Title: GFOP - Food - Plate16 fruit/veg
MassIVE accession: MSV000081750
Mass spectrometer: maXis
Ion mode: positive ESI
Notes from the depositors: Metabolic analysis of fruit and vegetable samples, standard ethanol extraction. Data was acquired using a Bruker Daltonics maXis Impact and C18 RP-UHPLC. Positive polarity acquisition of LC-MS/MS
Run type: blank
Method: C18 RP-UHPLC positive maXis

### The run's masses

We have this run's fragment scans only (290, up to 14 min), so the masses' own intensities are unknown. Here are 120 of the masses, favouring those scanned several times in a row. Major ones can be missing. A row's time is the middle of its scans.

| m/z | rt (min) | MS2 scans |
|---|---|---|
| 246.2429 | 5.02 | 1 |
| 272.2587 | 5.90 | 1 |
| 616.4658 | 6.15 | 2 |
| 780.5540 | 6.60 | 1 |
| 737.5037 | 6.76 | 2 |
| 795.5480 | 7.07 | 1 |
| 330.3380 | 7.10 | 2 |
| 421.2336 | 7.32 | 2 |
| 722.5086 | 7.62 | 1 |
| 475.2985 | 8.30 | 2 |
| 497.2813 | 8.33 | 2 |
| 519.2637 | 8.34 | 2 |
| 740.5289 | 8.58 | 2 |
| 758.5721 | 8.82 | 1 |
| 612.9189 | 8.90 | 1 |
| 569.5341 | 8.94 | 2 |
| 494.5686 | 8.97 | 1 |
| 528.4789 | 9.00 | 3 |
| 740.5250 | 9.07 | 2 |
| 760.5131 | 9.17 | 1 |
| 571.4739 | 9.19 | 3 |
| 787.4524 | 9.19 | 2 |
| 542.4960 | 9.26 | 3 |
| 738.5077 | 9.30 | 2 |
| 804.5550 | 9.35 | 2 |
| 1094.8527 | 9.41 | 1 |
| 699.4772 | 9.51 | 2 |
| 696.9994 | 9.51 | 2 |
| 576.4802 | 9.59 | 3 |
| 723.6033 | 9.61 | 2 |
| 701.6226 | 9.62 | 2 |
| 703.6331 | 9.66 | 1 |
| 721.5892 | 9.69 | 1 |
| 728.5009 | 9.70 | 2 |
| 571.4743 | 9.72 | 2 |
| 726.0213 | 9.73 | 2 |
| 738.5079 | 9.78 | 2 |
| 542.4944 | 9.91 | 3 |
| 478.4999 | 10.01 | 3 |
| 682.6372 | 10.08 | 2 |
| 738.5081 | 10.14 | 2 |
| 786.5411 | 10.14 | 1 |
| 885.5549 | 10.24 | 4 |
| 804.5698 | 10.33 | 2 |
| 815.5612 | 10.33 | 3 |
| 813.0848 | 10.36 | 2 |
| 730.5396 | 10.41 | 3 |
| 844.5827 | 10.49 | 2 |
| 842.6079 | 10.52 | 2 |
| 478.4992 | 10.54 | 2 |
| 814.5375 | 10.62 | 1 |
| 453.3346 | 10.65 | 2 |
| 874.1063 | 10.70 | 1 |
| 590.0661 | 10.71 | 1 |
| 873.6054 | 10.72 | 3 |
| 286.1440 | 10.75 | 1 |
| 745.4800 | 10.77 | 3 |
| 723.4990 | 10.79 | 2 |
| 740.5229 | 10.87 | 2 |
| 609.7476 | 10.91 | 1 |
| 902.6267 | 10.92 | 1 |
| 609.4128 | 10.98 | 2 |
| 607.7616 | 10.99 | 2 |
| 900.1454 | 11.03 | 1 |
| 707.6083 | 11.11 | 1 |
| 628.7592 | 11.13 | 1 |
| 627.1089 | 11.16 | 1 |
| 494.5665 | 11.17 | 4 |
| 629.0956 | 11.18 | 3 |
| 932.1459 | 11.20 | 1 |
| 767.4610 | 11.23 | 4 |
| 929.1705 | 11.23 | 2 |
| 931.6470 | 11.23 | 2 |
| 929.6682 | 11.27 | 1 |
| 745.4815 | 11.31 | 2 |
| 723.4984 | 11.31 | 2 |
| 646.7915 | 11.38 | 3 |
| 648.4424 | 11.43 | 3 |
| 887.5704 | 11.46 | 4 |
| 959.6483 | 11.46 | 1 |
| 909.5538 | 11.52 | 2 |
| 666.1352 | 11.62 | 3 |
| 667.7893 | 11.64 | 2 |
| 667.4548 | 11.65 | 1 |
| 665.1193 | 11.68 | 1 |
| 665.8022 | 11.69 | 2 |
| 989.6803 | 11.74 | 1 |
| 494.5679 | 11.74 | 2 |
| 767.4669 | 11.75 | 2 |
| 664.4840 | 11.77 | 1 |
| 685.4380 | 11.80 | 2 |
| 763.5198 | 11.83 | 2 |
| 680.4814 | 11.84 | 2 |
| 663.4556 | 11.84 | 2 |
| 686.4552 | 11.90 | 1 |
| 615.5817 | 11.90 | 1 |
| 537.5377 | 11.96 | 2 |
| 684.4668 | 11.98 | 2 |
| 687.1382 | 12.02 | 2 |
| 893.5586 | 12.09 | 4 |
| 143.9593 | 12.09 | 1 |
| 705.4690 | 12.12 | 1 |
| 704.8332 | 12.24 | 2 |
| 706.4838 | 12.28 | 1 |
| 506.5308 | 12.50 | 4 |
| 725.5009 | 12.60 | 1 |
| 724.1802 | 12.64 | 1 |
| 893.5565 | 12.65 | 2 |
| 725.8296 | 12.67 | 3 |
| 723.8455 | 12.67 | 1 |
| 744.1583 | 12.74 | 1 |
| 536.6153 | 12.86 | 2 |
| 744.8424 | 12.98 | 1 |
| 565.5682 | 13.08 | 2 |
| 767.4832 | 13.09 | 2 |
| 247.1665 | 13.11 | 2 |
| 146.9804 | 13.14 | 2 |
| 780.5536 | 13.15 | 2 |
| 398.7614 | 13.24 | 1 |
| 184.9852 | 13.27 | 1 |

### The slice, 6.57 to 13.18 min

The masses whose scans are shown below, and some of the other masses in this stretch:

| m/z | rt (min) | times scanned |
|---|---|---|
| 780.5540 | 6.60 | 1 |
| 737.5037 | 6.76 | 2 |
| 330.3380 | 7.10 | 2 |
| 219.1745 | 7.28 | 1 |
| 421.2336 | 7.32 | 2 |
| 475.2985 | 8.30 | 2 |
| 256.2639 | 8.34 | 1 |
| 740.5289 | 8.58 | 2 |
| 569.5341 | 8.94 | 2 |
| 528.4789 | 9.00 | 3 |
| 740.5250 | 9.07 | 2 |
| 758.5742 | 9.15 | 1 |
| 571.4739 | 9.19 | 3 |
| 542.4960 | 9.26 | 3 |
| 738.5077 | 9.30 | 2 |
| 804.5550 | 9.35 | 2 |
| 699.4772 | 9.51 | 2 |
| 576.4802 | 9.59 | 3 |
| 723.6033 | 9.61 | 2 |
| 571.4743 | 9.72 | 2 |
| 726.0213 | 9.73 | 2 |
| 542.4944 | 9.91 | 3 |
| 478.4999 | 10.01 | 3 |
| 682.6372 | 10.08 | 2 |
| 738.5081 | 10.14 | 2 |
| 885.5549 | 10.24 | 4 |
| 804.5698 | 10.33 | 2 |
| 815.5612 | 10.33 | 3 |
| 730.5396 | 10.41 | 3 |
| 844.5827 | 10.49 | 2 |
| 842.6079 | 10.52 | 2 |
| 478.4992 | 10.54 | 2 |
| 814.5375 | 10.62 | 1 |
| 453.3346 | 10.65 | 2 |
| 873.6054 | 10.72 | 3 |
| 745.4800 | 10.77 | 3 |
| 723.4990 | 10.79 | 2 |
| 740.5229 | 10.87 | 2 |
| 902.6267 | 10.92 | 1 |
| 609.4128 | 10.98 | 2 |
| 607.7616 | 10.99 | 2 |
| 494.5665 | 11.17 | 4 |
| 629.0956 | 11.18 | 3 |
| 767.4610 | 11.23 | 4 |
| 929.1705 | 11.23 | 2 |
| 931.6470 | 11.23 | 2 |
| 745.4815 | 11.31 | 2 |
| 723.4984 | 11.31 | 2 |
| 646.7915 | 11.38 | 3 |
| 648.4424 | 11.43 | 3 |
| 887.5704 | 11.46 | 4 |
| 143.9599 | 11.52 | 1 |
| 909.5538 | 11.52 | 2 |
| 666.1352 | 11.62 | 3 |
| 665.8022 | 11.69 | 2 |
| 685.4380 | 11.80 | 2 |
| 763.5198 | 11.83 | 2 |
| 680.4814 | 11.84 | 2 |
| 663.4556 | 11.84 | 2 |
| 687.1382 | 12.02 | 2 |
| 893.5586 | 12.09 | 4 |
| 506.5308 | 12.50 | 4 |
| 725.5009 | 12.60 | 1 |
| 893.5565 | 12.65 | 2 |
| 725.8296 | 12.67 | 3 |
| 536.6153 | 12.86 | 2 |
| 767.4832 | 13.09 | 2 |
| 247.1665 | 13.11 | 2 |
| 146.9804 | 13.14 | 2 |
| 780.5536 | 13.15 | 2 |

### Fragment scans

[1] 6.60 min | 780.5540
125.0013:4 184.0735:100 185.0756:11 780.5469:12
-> C44H79NO8P+; most likely C44H78NO8P as [M+H]+. No structure assigned. (p = 0.99)

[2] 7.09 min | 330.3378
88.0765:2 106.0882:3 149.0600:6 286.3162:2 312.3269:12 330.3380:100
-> Fragments: 312.3269 C20H42NO+, 88.0765 C4H10NO+. The ion is C20H44NO2+. (p = 0.95)

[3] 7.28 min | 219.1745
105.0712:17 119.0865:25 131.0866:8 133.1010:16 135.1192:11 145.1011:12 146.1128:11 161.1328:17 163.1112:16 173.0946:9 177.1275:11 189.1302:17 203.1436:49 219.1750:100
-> Fragments: 203.1436 C14H19O+, 163.1112 C11H15O+, 161.1328 C12H17+, 133.1010 C10H13+. The ion is C15H23O+. (p = 1.00).
Ranked candidates for C15H22O [M+H]+: 4,7,7,11-tetramethyltricyclo[6.3.0.01,5]undec-4-en-3-one, CC1=C2CC(C)(C)C3CCC(C)C23CC1=O (0.08) | Suberosenone, C=C1C(=O)CC2C3CCC(C)C12CC3(C)C (0.07) | not listed (0.85)

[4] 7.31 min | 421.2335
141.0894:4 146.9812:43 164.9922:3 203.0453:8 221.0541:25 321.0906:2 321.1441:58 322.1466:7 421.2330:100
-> Fragments: 321.1441 C12H27NaO6P+, 146.9812 C2H5NaO4P+. C18H39NaO7P+; most likely C18H39O7P as [M+Na]+. No structure assigned. (p = 1.00).
Ranked candidates for C18H39O7P [M+Na]+: Tri(butoxyethyl)phosphate, CCCCOCCOP(=O)(OCCOCCCC)OCCOCCCC (0.17) | not listed (0.83)

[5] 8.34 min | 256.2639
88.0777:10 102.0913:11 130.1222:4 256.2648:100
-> Assigned product ions: 130.1222 C7H16NO+, 102.0913 C5H12NO+. C16H34NO+; most likely C16H33NO as [M+H]+. No structure assigned. (p = 0.95).
Ranked candidates for C16H33NO [M+H]+: N-methylpentadecanamide, CCCCCCCCCCCCCCC(=O)NC (0.07) | Palmitamide, CCCCCCCCCCCCCCCC(N)=O (0.03) | not listed (0.90)

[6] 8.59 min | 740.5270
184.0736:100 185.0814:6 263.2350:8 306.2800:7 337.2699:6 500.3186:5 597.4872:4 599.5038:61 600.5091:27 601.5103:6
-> Fragments: 599.5038 C39H67O4+, 306.2800 C20H36NO+, 185.0814 C9H13O4+, 184.0736 C5H15NO4P+. The ion is C41H75NO8P+. (p = 1.00)

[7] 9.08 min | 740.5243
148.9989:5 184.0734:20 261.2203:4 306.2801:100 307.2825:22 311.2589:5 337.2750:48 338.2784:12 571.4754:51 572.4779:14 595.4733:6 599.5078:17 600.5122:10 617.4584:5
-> Peaks explained: 600.5122 C35H71NO4P+, 595.4733 C39H63O4+, 337.2750 C21H37O3+, 311.2589 C19H35O3+, 306.2801 C20H36NO+, 184.0734 C5H15NO4P+. The ion is C41H75NO8P+. (p = 1.00)

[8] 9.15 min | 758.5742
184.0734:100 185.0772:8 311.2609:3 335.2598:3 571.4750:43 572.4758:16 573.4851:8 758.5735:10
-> Assigned ions: 573.4851 C37H65O4+, 184.0734 C5H15NO4P+. [M+H]+ of PC 34:2, C42H80NO8P (rule-based lipid annotation).

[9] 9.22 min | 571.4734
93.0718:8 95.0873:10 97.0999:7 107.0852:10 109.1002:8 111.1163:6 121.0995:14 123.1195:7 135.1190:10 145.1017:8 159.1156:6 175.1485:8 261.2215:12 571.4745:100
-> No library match. Formula: undetermined. By mass alone: 145.1017 C11H13+, 111.1163 C8H15+, 107.0852 C8H11+.

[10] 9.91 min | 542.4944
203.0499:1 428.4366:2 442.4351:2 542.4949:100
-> Best ion formula, uncertain: C36H64NO2+.

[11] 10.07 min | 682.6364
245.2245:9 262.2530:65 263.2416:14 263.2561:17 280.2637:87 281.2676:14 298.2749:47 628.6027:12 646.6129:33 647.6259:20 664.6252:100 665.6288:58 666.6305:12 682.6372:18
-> Assigned product ions: 664.6252 C42H82NO4+, 298.2749 C18H36NO2+, 280.2637 C18H34NO+, 262.2530 C18H32N+. C42H84NO5+; most likely C42H83NO5 as [M+H]+. No structure assigned. (p = 0.99)

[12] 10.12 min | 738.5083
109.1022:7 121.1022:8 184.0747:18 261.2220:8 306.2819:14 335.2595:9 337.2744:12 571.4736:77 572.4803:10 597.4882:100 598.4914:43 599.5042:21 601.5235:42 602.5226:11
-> Assigned product ions: 599.5042 C39H67O4+, 571.4736 C37H63O4+. The ion is C41H73NO8P+. (p = 0.99) Likely class: Glycerophospholipids.

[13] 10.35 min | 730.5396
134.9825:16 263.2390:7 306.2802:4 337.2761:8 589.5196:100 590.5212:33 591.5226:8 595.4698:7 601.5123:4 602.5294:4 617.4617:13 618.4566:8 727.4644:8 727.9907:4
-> Fragments: 602.5294 C35H73NO4P+, 589.5196 C38H69O4+. PE 35:2, C40H76NO8P, [M+H]+; phosphatidylethanolamine by its class-specific fragments. Only the total of carbons and double bonds is known.

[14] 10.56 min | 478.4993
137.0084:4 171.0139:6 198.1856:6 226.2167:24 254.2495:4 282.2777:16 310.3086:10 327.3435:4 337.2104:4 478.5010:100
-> Peaks explained: 310.3086 C20H40NO+, 282.2777 C18H36NO+, 226.2167 C14H28NO+. Best ion formula, uncertain: C32H64NO+. (p = 0.73).
Ranked candidates for C32H63NO [M+H]+: N-tetradecyloctadec-9-enamide, CCCCCCCCC=CCCCCCCCC(=O)NCCCCCCCCCCCCCC (0.09) | CCCCC=CCCCCCCCC(=O)NCCCCCCCCCCCCCCCCCC (in silico) (0.03) | not listed (0.88)

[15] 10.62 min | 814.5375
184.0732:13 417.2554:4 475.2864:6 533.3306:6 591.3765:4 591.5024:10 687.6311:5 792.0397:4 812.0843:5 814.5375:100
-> Fragments: 475.2864 C31H39O4+, 184.0732 C5H15NO4P+. Formula only (level 4): ion C47H77NO8P+; adduct uncertain.

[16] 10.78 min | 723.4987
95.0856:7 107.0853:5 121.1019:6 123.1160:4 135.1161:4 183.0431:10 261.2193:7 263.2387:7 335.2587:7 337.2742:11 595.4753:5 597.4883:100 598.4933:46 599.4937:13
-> Fragment formulas: 337.2742 C21H37O3+, 183.0431 C12H7O2+. C41H72O8P+; most likely C41H71O8P as [M+H]+. No structure assigned. (p = 0.99)

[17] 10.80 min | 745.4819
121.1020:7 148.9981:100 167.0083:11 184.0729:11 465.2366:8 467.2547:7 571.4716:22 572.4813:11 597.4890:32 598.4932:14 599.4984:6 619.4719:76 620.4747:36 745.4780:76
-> Comes out with scan 16, and the two masses fit one molecule, C41H71O8P, as [M+H]+ there and [M+Na]+ here. That would make the ion C41H71NaO8P+.

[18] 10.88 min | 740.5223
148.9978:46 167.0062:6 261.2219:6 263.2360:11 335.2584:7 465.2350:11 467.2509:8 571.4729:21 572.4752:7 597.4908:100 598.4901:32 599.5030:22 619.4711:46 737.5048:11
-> Appears at about the same time as scan 16, and together they fit one molecule, C41H71O8P, as [M+H]+ there and [M+NH4]+ here. So this ion is probably C41H75NO8P+.
Ranked candidates for C41H71O8P [M+NH4]+: CCC=CCC=CCC=CCCCCCCCC(=O)OC(COC(=O)CCCCCCCC=CCC=CCCCCC)COP(=O)(O)OCC (0.22) | not listed (0.78)

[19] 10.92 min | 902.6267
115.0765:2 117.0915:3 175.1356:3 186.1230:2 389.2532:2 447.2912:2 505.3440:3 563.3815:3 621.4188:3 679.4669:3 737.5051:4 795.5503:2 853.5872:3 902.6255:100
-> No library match. Formula: undetermined. By mass alone: 117.0915 C6H13O2+.

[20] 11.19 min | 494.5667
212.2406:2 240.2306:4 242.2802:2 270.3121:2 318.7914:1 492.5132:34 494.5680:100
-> Best ion formula, uncertain: C34H72N+.

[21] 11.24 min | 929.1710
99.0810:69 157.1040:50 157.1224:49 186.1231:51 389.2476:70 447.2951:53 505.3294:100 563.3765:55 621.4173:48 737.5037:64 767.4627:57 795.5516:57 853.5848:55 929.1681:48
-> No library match. Formula: undetermined. By mass alone: 157.1224 C9H17O2+, 99.0810 C6H11O+.

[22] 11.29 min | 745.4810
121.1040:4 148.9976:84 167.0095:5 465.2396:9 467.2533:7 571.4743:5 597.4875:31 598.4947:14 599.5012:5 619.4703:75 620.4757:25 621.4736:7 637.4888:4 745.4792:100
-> C41H71NaO8P+; most likely C41H71O8P as [M+Na]+. No structure assigned. (p = 0.95)

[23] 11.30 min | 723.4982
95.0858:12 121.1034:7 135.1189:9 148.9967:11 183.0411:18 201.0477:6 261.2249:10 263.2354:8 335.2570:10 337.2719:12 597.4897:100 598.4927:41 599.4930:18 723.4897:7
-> Comes out with scan 22, and together they fit one molecule, C41H71O8P, as [M+Na]+ there and [M+H]+ here. So this ion is probably C41H72O8P+.

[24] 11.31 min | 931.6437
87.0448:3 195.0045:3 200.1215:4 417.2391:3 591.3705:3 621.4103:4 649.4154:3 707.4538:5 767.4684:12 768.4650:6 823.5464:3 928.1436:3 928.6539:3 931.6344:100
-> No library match. Formula: undetermined. By mass alone: 87.0448 C4H7O2+.

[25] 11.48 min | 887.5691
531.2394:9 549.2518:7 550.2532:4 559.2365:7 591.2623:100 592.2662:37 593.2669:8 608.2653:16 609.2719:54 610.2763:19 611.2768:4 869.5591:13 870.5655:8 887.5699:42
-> Best ion formula, uncertain: C55H75N4O6+. This spectrum alone may not be enough to confirm it. (p = 0.65).
Ranked candidates for C55H74N4O6 [M+H]+: Bacteriochlorophyll B, CC=C1c2cc3[nH]c4c(c3C)C(=O)C(C(=O)OC)c4c3nc(cc4[nH]c(cc(n2)C1C)c(C(C)=O)c4C)C(C)C3CCC(=O)OCC=C(C)CCCC(C)CCCC(C)CCCC(C)C (0.12) | C=Cc1c2[nH]c(c1C)C=C1NC(=C3c4[nH]c(c(C)c4C(=O)C3C(=O)OC)C=c3[nH]c(c(C=O)c3CC)=C2)C(CCC(=O)OCC=C(C)CCCC(C)CCCC(C)CCCC(C)C)C1C (0.04) | not listed (0.84)

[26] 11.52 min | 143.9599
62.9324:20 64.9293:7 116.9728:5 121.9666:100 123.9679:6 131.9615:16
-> Reads as inorganic or metal-containing ion. (p = 0.80)

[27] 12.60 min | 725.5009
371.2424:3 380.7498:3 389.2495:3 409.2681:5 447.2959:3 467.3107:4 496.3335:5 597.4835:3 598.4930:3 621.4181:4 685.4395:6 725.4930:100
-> Best ion formula, uncertain: C39H73NaO8P+. The selected precursor is its M+2 isotope peak.

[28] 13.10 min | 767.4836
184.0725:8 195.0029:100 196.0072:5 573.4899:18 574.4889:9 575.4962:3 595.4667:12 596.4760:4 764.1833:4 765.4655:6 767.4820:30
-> Fragments: 573.4899 C37H65O4+, 195.0029 C3H9NaO6P+. C40H73NaO10P+; most likely C40H73O10P as [M+Na]+. No structure assigned. (p = 0.95)

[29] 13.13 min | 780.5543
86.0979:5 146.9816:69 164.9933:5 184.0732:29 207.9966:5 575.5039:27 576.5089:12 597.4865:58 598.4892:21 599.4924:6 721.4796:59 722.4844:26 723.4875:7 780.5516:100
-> Fragments: 721.4796 C39H71NaO8P+, 575.5039 C37H67O4+, 146.9816 C2H5NaO4P+. C42H80NNaO8P+; most likely C42H80NO8P as [M+Na]+. No structure assigned. (p = 0.74)

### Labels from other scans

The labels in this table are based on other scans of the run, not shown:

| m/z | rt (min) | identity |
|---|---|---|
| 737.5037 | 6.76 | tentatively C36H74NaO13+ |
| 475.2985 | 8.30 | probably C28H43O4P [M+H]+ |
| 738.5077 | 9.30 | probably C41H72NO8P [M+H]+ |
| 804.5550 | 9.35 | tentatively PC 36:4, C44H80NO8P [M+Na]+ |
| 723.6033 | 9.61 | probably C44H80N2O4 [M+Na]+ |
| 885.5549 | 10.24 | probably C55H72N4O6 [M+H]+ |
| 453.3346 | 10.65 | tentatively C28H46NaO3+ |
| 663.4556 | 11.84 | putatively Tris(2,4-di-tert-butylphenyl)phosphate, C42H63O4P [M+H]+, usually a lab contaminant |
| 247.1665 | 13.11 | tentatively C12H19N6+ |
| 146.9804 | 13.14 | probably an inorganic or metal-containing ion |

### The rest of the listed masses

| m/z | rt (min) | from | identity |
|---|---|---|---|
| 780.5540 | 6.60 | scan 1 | probably C44H78NO8P [M+H]+ |
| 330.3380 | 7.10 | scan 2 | C20H44NO2+ |
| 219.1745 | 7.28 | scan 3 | C15H23O+ |
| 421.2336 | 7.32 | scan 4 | probably C18H39O7P [M+Na]+ |
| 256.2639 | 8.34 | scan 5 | probably C16H33NO [M+H]+ |
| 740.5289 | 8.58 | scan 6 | C41H75NO8P+ |
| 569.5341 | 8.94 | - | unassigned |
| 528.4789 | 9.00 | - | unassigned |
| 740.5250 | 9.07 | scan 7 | C41H75NO8P+ |
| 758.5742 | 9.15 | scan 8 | PC 34:2, C42H80NO8P [M+H]+ |
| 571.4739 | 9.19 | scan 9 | unassigned |
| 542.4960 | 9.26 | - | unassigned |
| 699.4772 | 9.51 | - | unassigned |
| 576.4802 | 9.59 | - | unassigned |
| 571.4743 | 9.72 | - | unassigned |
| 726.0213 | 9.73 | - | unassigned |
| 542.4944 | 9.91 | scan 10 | tentatively C36H64NO2+ |
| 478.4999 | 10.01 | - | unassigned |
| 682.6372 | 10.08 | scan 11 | probably C42H83NO5 [M+H]+ |
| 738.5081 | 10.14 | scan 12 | C41H73NO8P+ |
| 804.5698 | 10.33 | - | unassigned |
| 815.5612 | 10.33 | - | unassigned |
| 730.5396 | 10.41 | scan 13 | PE 35:2, C40H76NO8P [M+H]+ |
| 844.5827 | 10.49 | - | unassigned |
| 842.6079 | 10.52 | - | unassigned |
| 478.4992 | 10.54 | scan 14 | tentatively C32H64NO+ |
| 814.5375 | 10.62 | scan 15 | C47H77NO8P+ |
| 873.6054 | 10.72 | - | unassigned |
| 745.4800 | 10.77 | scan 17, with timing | probably [M+Na]+ of the molecule that gives 723.4990 (C41H71O8P) |
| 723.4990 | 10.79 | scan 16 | probably C41H71O8P [M+H]+ |
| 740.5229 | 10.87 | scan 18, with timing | probably [M+NH4]+ of the molecule that gives 723.4990 (C41H71O8P) |
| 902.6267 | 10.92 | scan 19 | unassigned |
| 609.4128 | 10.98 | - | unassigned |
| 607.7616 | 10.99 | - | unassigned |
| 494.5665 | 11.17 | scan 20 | tentatively C34H72N+ |
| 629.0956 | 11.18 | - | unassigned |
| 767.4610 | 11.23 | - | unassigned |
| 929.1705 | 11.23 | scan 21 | unassigned |
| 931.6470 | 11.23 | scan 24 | unassigned |
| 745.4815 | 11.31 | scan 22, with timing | probably [M+Na]+ of the molecule that gives 723.4984 (C41H71O8P) |
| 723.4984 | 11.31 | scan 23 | probably C41H71O8P [M+H]+ |
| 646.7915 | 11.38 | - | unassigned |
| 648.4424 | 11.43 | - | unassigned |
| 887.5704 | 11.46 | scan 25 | tentatively C55H75N4O6+ |
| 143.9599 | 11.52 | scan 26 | probably an inorganic or metal-containing ion |
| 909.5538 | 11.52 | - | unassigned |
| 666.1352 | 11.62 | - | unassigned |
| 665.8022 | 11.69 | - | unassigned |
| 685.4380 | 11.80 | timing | probably [M+Na]+ of the molecule that gives 663.4556 (putatively Tris(2,4-di-tert-butylphenyl)phosphate), usually a lab contaminant |
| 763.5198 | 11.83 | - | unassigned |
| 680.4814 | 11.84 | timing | probably [M+NH4]+ of the molecule that gives 663.4556 (putatively Tris(2,4-di-tert-butylphenyl)phosphate), usually a lab contaminant |
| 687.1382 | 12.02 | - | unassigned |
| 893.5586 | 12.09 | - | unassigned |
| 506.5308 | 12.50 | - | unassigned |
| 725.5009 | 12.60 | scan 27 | perhaps an isotope peak of C39H73NaO8P+ |
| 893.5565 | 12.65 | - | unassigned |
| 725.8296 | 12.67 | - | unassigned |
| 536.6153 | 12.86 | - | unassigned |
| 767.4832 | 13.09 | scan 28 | probably C40H73O10P [M+Na]+ |
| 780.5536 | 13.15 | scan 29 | probably C42H80NO8P [M+Na]+ |

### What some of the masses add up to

- At 10.79 min, 3 masses probably come from one molecule, C41H71O8P: 723.4990 [M+H]+, 745.4800 [M+Na]+ and 740.5229 [M+NH4]+.
- At 11.31 min, 2 masses probably come from one molecule, C41H71O8P: 723.4984 [M+H]+ and 745.4815 [M+Na]+.
- At 11.84 min, 3 masses probably come from one molecule, putatively Tris(2,4-di-tert-butylphenyl)phosphate (C42H63O4P), usually a lab contaminant: 663.4556 [M+H]+, 685.4380 [M+Na]+ and 680.4814 [M+NH4]+.